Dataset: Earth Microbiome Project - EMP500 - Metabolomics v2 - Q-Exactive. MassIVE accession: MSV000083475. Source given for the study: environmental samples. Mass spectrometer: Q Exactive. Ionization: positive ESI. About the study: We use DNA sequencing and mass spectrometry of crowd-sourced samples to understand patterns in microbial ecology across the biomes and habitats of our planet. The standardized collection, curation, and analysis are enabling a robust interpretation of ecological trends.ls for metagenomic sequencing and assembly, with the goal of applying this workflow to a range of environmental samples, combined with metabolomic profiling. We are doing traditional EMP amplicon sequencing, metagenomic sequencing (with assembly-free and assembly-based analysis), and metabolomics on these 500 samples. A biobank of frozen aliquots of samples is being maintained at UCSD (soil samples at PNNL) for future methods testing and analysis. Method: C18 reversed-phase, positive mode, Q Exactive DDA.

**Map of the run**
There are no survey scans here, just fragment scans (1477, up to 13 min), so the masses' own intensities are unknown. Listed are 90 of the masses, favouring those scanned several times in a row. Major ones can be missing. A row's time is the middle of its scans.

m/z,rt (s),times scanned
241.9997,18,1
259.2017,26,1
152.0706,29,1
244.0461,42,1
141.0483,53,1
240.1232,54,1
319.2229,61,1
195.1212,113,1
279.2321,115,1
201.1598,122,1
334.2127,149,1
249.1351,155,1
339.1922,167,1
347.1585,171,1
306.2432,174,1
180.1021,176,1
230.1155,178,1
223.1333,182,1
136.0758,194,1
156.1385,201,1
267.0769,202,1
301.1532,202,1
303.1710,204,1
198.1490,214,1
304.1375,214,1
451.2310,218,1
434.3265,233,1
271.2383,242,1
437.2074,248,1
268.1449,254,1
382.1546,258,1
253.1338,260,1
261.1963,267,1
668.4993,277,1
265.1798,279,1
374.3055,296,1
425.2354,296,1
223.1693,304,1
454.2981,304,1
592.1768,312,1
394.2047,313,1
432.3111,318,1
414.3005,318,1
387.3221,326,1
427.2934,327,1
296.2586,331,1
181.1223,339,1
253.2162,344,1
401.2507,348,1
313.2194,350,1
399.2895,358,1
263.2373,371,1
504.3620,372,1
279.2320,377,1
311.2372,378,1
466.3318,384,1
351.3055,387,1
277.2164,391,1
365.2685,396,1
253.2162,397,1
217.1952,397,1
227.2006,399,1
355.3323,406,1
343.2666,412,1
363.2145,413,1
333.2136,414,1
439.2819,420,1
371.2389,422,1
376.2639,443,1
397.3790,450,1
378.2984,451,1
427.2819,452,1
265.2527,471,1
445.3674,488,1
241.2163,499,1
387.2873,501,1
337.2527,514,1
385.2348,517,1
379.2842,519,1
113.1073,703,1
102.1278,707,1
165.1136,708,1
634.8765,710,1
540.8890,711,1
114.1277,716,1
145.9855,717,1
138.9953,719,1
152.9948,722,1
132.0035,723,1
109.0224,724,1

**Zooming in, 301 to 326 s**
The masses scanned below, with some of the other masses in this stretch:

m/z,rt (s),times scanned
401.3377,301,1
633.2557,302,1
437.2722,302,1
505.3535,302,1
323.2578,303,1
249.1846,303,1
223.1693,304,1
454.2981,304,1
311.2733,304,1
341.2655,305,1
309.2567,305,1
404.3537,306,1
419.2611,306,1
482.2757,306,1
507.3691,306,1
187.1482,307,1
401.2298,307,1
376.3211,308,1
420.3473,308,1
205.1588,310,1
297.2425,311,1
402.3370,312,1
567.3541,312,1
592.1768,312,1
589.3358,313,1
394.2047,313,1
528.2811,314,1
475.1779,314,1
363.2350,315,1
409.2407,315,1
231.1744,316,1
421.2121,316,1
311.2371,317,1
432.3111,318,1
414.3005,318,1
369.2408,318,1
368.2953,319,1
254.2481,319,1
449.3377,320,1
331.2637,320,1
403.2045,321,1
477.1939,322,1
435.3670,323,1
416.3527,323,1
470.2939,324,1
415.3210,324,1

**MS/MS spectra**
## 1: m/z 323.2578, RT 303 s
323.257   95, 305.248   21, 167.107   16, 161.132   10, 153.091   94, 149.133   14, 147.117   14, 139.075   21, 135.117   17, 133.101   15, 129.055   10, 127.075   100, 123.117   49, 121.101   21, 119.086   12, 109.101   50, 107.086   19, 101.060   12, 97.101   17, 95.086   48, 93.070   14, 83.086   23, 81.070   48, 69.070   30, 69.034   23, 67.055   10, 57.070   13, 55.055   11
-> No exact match. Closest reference: FA 18:1;O methyl ester ([M+H-H2O]+ 295.2632), shifted by +27.9949 (+CO). Ion formula C20H35O3+. The formula is firmer than the structure.
Peak assignments: 55.055 = C4H7+ | 57.070 = C4H9+ | 67.055 = C5H7+ | 69.070 = C5H9+ | 81.070 = C6H9+ | 83.086 = C6H11+ | 93.070 = C7H9+ | 95.086 = C7H11+ | 97.101 = C7H13+ | 107.086 = C8H11+ | 109.101 = C8H13+ | 119.086 = C9H11+ | 123.117 = C9H15+ | 139.075 = C8H11O2+ | 149.133 = C11H17+ | 153.091 = C9H13O2+ | 161.132 = C12H17+ | 167.107 = C10H15O2+ | 323.257 = C20H35O3+ (precursor)

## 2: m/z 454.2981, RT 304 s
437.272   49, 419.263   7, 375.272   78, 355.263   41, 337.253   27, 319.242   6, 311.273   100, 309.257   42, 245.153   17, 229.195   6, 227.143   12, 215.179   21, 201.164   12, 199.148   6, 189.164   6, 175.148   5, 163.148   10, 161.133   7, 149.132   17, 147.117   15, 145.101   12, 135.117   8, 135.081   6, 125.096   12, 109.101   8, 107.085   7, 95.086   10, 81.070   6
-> Level 4: C25H44NO4S+.
Peak assignments: 81.070 = C6H9+ | 95.086 = C7H11+ | 107.085 = C8H11+ | 109.101 = C8H13+ | 125.096 = C8H13O+ | 135.081 = C9H11O+ | 145.101 = C11H13+ | 149.132 = C11H17+ | 161.133 = C12H17+ | 163.148 = C12H19+ | 175.148 = C13H19+ | 189.164 = C14H21+ | 199.148 = C15H19+ | 201.164 = C15H21+ | 215.179 = C16H23+ | 227.143 = C16H19O+ | 229.195 = C17H25+ | 245.153 = C16H21O2+ | 309.257 = C23H33+ | 311.273 = C23H35+ | 319.242 = C24H31+ | 337.253 = C24H33O+ | 355.263 = C24H35O2+ | 375.272 = C24H39OS+ (CH5NO3 lost) | 419.263 = C25H39O3S+ (H2O + NH3 lost) | 437.272 = C25H41O4S+ (NH3 lost)

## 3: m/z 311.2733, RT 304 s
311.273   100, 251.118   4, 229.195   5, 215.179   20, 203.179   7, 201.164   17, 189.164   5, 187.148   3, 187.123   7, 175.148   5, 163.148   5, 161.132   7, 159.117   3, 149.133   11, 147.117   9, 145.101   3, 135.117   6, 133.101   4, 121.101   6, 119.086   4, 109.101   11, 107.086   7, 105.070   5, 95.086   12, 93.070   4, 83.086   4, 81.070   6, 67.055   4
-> Formula candidates: C23H35+ 0.84. Assuming C23H35+: assigned product ions: 229.195 C17H25+, 215.179 C16H23+, 203.179 C15H23+, 201.164 C15H21+, 189.164 C14H21+, 187.148 C14H19+, 175.148 C13H19+, 163.148 C12H19+, 161.132 C12H17+, 159.117 C12H15+, 149.133 C11H17+, 145.101 C11H13+, 119.086 C9H11+, 109.101 C8H13+, 107.086 C8H11+, 105.070 C8H9+, 95.086 C7H11+, 93.070 C7H9+, 83.086 C6H11+, 81.070 C6H9+, 67.055 C5H7+.

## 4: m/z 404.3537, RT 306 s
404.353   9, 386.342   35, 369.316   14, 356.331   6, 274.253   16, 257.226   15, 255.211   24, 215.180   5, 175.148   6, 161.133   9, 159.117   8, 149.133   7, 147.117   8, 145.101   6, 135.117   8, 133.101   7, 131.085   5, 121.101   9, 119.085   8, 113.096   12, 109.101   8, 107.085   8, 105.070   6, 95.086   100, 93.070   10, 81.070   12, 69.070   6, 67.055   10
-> The ion is C26H46NO2+. Likely class: Steroids and steroid derivatives.
Peak assignments: 67.055 = C5H7+ | 69.070 = C5H9+ | 81.070 = C6H9+ | 93.070 = C7H9+ | 95.086 = C7H11+ | 105.070 = C8H9+ | 107.085 = C8H11+ | 109.101 = C8H13+ | 113.096 = C7H13O+ | 119.085 = C9H11+ | 131.085 = C10H11+ | 145.101 = C11H13+ | 149.133 = C11H17+ | 159.117 = C12H15+ | 161.133 = C12H17+ | 175.148 = C13H19+ | 215.180 = C16H23+ | 257.226 = C19H29+ | 274.253 = C19H32N+ | 356.331 = C25H42N+ (CH4O2 lost) | 369.316 = C26H41O+ (H2O + NH3 lost) | 386.342 = C26H44NO+ (H2O lost) | 404.353 = C26H46NO2+ (precursor)

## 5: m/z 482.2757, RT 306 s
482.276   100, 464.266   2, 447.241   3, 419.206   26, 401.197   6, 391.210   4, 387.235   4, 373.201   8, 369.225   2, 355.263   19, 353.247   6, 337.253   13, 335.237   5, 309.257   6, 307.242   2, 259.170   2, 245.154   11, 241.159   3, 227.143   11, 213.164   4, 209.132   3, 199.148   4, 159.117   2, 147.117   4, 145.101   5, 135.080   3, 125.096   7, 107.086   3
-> Level 4: C25H40NO8+.
Peak assignments: 107.086 = C8H11+ | 125.096 = C8H13O+ | 135.080 = C9H11O+ | 145.101 = C11H13+ | 159.117 = C12H15+ | 199.148 = C15H19+ | 209.132 = C16H17+ | 213.164 = C16H21+ | 227.143 = C16H19O+ | 241.159 = C17H21O+ | 245.154 = C16H21O2+ | 259.170 = C17H23O2+ | 307.242 = C23H31+ | 309.257 = C23H33+ | 335.237 = C24H31O+ | 337.253 = C24H33O+ | 353.247 = C24H33O2+ | 355.263 = C24H35O2+ | 373.201 = C22H29O5+ | 391.210 = C22H31O6+ (C3H9NO2 lost) | 401.197 = C23H29O6+ | 419.206 = C23H31O7+ | 464.266 = C25H38NO7+ (H2O lost) | 482.276 = C25H40NO8+ (precursor)

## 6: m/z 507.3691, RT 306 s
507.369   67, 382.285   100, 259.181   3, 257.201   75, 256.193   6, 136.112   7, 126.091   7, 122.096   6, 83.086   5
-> Fragments with one fitting formula: 136.112 C9H14N+, 126.091 C7H12NO+, 122.096 C8H12N+. Formula candidates: C31H47N4O2+ 0.32.

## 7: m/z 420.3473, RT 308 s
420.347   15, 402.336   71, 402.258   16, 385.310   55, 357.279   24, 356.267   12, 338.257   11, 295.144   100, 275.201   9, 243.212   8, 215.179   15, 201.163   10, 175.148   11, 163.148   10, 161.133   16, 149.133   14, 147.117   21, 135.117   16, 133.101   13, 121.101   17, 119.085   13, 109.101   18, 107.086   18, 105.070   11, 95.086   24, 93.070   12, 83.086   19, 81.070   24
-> The ion is C26H46NO3+. Likely class: Steroids and steroid derivatives.
Peak assignments: 81.070 = C6H9+ | 83.086 = C6H11+ | 93.070 = C7H9+ | 95.086 = C7H11+ | 105.070 = C8H9+ | 107.086 = C8H11+ | 109.101 = C8H13+ | 119.085 = C9H11+ | 149.133 = C11H17+ | 161.133 = C12H17+ | 163.148 = C12H19+ | 175.148 = C13H19+ | 201.163 = C15H21+ | 215.179 = C16H23+ | 275.201 = C18H27O2+ | 357.279 = C24H37O2+ | 385.310 = C26H41O2+ (H2O + NH3 lost) | 402.336 = C26H44NO2+ (H2O lost) | 420.347 = C26H46NO3+ (precursor)

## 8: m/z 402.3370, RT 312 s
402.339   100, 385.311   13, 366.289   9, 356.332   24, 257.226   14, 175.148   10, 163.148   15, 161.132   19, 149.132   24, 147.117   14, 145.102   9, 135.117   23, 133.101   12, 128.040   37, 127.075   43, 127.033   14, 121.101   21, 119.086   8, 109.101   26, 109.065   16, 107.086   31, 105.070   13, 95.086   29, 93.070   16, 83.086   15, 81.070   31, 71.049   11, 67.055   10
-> The ion is C26H44NO2+. Another ion of the same compound would help confirm this.
Peak assignments: 67.055 = C5H7+ | 71.049 = C4H7O+ | 81.070 = C6H9+ | 83.086 = C6H11+ | 93.070 = C7H9+ | 95.086 = C7H11+ | 105.070 = C8H9+ | 107.086 = C8H11+ | 109.065 = C7H9O+ | 109.101 = C8H13+ | 119.086 = C9H11+ | 127.075 = C7H11O2+ | 145.102 = C11H13+ | 149.132 = C11H17+ | 161.132 = C12H17+ | 163.148 = C12H19+ | 175.148 = C13H19+ | 257.226 = C19H29+ | 356.332 = C25H42N+ (CH2O2 lost) | 385.311 = C26H41O2+ (NH3 lost) | 402.339 = C26H44NO2+ (precursor)

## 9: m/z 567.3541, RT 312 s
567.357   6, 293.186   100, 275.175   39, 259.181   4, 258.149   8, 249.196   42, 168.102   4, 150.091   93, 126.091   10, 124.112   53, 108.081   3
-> Fragments with one fitting formula: 150.091 C9H12NO+, 126.091 C7H12NO+, 124.112 C8H14N+. Formula candidates: C32H47N4O5+ 0.37.

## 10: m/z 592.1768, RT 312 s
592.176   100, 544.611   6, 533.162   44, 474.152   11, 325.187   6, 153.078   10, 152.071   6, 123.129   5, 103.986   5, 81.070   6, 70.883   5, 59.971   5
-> Fragments with one fitting formula: 152.071 C8H10NO2+, 81.070 C6H9+.

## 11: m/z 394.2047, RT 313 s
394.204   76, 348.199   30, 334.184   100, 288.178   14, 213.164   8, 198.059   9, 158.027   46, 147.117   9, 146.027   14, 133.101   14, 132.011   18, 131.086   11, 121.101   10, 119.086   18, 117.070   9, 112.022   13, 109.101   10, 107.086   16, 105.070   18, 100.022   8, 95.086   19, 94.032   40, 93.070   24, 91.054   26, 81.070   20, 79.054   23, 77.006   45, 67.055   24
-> Ion formula probably C21H32NO4S+.
Peak assignments: 77.006 = C2H5OS+ | 79.054 = C6H7+ | 81.070 = C6H9+ | 91.054 = C7H7+ | 93.070 = C7H9+ | 94.032 = C2H8NOS+ | 95.086 = C7H11+ | 100.022 = C4H6NS+ | 105.070 = C8H9+ | 107.086 = C8H11+ | 109.101 = C8H13+ | 112.022 = C5H6NS+ | 117.070 = C9H9+ | 119.086 = C9H11+ | 131.086 = C10H11+ | 132.011 = C4H6NO2S+ | 146.027 = C5H8NO2S+ | 158.027 = C6H8NO2S+ | 198.059 = C9H12NO2S+ | 213.164 = C16H21+ | 288.178 = C18H26NS+ | 334.184 = C19H28NO2S+ (C2H4O2 lost) | 348.199 = C20H30NO2S+ (CH2O2 lost) | 394.204 = C21H32NO4S+ (precursor)

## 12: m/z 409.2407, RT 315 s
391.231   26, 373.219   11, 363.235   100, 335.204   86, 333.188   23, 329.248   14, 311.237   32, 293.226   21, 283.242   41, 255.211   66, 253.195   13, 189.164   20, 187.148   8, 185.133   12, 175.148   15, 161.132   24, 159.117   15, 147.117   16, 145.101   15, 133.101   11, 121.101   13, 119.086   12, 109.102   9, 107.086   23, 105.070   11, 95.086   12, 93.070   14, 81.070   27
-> Ion C23H37O4S+, likely [M+H]+ of C23H36O4S; structure open. Likely class: Steroids and steroid derivatives.
Peak assignments: 81.070 = C6H9+ | 93.070 = C7H9+ | 95.086 = C7H11+ | 105.070 = C8H9+ | 107.086 = C8H11+ | 109.102 = C8H13+ | 119.086 = C9H11+ | 145.101 = C11H13+ | 159.117 = C12H15+ | 161.132 = C12H17+ | 175.148 = C13H19+ | 185.133 = C14H17+ | 187.148 = C14H19+ | 189.164 = C14H21+ | 253.195 = C19H25+ | 255.211 = C19H27+ | 283.242 = C21H31+ | 293.226 = C22H29+ | 311.237 = C22H31O+ | 329.248 = C22H33O2+ (CH4O2S lost) | 333.188 = C20H29O2S+ (C3H8O2 lost) | 335.204 = C20H31O2S+ (C3H6O2 lost) | 363.235 = C22H35O2S+ (CH2O2 lost) | 373.219 = C23H33O2S+ (2 H2O lost) | 391.231 = C23H35O3S+ (H2O lost)

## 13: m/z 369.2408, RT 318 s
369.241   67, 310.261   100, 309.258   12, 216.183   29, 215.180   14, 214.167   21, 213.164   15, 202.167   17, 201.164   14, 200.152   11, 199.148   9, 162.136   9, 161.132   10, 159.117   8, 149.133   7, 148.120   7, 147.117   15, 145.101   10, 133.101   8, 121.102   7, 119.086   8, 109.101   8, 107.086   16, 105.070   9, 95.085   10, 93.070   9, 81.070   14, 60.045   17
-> Fragments with one fitting formula: 161.132 C12H17+, 159.117 C12H15+, 149.133 C11H17+, 145.101 C11H13+, 119.086 C9H11+, 109.101 C8H13+, 107.086 C8H11+, 105.070 C8H9+, 95.085 C7H11+, 93.070 C7H9+, 81.070 C6H9+, 60.045 C2H6NO+.

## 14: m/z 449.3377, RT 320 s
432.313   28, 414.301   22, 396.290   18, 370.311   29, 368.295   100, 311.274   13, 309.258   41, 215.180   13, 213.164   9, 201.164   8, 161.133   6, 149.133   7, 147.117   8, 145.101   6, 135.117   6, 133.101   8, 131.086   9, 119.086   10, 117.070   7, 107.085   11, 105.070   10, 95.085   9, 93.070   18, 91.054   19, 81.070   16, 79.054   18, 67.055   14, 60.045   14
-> The ion is C26H45N2O4+.
Peak assignments: 60.045 = C2H6NO+ | 67.055 = C5H7+ | 79.054 = C6H7+ | 81.070 = C6H9+ | 91.054 = C7H7+ | 93.070 = C7H9+ | 95.085 = C7H11+ | 105.070 = C8H9+ | 107.085 = C8H11+ | 117.070 = C9H9+ | 119.086 = C9H11+ | 131.086 = C10H11+ | 145.101 = C11H13+ | 149.133 = C11H17+ | 161.133 = C12H17+ | 201.164 = C15H21+ | 213.164 = C16H21+ | 215.180 = C16H23+ | 309.258 = C23H33+ | 311.274 = C23H35+ | 368.295 = C25H38NO+ | 370.311 = C25H40NO+ (CH5NO3 lost) | 396.290 = C26H38NO2+ (2 H2O + NH3 lost) | 414.301 = C26H40NO3+ (H2O + NH3 lost)

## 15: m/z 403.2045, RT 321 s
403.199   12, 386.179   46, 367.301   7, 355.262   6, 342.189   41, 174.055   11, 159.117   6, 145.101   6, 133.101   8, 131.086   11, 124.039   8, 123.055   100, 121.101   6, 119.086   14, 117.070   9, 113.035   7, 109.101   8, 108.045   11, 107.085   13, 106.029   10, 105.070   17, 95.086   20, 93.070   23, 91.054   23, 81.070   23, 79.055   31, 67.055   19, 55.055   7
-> Neutral losses: NH3 to 386.179. Formula candidates: C22H31N2O3S+ 0.75. If right, neutral C22H30N2O3S, [M+H]+. Assuming C22H31N2O3S+: peaks explained: 386.179 C22H28NO3S+, 342.189 C21H28NOS+, 174.055 C10H8NO2+, 159.117 C12H15+, 145.101 C11H13+, 131.086 C10H11+, 124.039 C6H6NO2+, 123.055 C6H7N2O+, 119.086 C9H11+, 117.070 C9H9+, 113.035 C4H5N2O2+, 109.101 C8H13+, 108.045 C6H6NO+, 107.085 C8H11+, 106.029 C6H4NO+, 105.070 C8H9+, 95.086 C7H11+, 93.070 C7H9+, 91.054 C7H7+, 81.070 C6H9+, 79.055 C6H7+, 67.055 C5H7+, 55.055 C4H7+.

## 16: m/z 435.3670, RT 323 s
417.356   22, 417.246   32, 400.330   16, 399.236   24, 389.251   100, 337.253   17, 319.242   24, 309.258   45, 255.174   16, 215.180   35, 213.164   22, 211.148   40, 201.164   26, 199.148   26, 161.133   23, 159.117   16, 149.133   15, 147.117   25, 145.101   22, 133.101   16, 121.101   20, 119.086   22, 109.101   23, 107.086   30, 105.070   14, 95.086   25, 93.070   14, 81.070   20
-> The ion is C27H48NO3+. Likely class: Steroids and steroid derivatives. The selected precursor is its M+1 isotope peak.

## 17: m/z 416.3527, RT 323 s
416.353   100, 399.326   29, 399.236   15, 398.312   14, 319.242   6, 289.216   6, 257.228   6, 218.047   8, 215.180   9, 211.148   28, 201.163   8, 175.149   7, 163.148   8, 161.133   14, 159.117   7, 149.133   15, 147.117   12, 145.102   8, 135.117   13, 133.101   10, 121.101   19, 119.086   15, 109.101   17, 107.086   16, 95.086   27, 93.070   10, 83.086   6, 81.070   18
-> The ion is C27H46NO2+. Likely class: Steroids and steroid derivatives.
Peak assignments: 81.070 = C6H9+ | 83.086 = C6H11+ | 93.070 = C7H9+ | 95.086 = C7H11+ | 107.086 = C8H11+ | 109.101 = C8H13+ | 119.086 = C9H11+ | 145.102 = C11H13+ | 149.133 = C11H17+ | 159.117 = C12H15+ | 161.133 = C12H17+ | 163.148 = C12H19+ | 175.149 = C13H19+ | 201.163 = C15H21+ | 211.148 = C16H19+ | 215.180 = C16H23+ | 289.216 = C19H29O2+ | 399.326 = C27H43O2+ (NH3 lost) | 416.353 = C27H46NO2+ (precursor)

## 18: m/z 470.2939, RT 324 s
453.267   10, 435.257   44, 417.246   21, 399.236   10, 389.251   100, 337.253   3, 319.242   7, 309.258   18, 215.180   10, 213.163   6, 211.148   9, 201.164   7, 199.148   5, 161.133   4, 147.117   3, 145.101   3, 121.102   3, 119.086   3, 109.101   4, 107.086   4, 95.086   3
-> Ion formula probably C25H44NO5S+.
Peak assignments: 107.086 = C8H11+ | 109.101 = C8H13+ | 161.133 = C12H17+ | 199.148 = C15H19+ | 201.164 = C15H21+ | 211.148 = C16H19+ | 213.163 = C16H21+ | 215.180 = C16H23+ | 309.258 = C23H33+ | 319.242 = C24H31+ | 389.251 = C24H37O2S+ | 399.236 = C25H35O2S+ | 417.246 = C25H37O3S+ (2 H2O + NH3 lost) | 435.257 = C25H39O4S+ (H2O + NH3 lost) | 453.267 = C25H41O5S+ (NH3 lost)

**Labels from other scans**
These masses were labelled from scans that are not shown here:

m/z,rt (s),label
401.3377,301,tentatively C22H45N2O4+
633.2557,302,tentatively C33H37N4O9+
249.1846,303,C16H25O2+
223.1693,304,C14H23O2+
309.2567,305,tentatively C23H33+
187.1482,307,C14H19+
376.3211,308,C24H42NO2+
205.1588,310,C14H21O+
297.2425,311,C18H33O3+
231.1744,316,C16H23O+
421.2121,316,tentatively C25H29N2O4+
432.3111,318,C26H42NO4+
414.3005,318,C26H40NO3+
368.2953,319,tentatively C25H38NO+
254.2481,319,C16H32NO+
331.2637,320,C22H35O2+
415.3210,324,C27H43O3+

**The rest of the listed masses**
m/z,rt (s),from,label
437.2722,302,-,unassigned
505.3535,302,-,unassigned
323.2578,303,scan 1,C20H35O3+
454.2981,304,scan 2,C25H44NO4S+
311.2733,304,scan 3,unassigned
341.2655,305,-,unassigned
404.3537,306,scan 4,C26H46NO2+
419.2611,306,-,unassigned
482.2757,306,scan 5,C25H40NO8+
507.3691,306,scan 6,unassigned
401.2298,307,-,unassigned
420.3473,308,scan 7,C26H46NO3+
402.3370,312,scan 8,probably C26H44NO2+
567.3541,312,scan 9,unassigned
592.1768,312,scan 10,unassigned
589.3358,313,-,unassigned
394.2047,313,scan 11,tentatively C21H32NO4S+
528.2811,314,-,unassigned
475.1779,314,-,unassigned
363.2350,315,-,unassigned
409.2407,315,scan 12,probably C23H36O4S [M+H]+
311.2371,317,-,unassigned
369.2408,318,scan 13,unassigned
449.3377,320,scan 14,C26H45N2O4+
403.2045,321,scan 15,unassigned
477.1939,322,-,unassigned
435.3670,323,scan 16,perhaps an isotope peak of C27H48NO3+
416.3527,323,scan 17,C27H46NO2+
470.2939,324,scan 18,tentatively C25H44NO5S+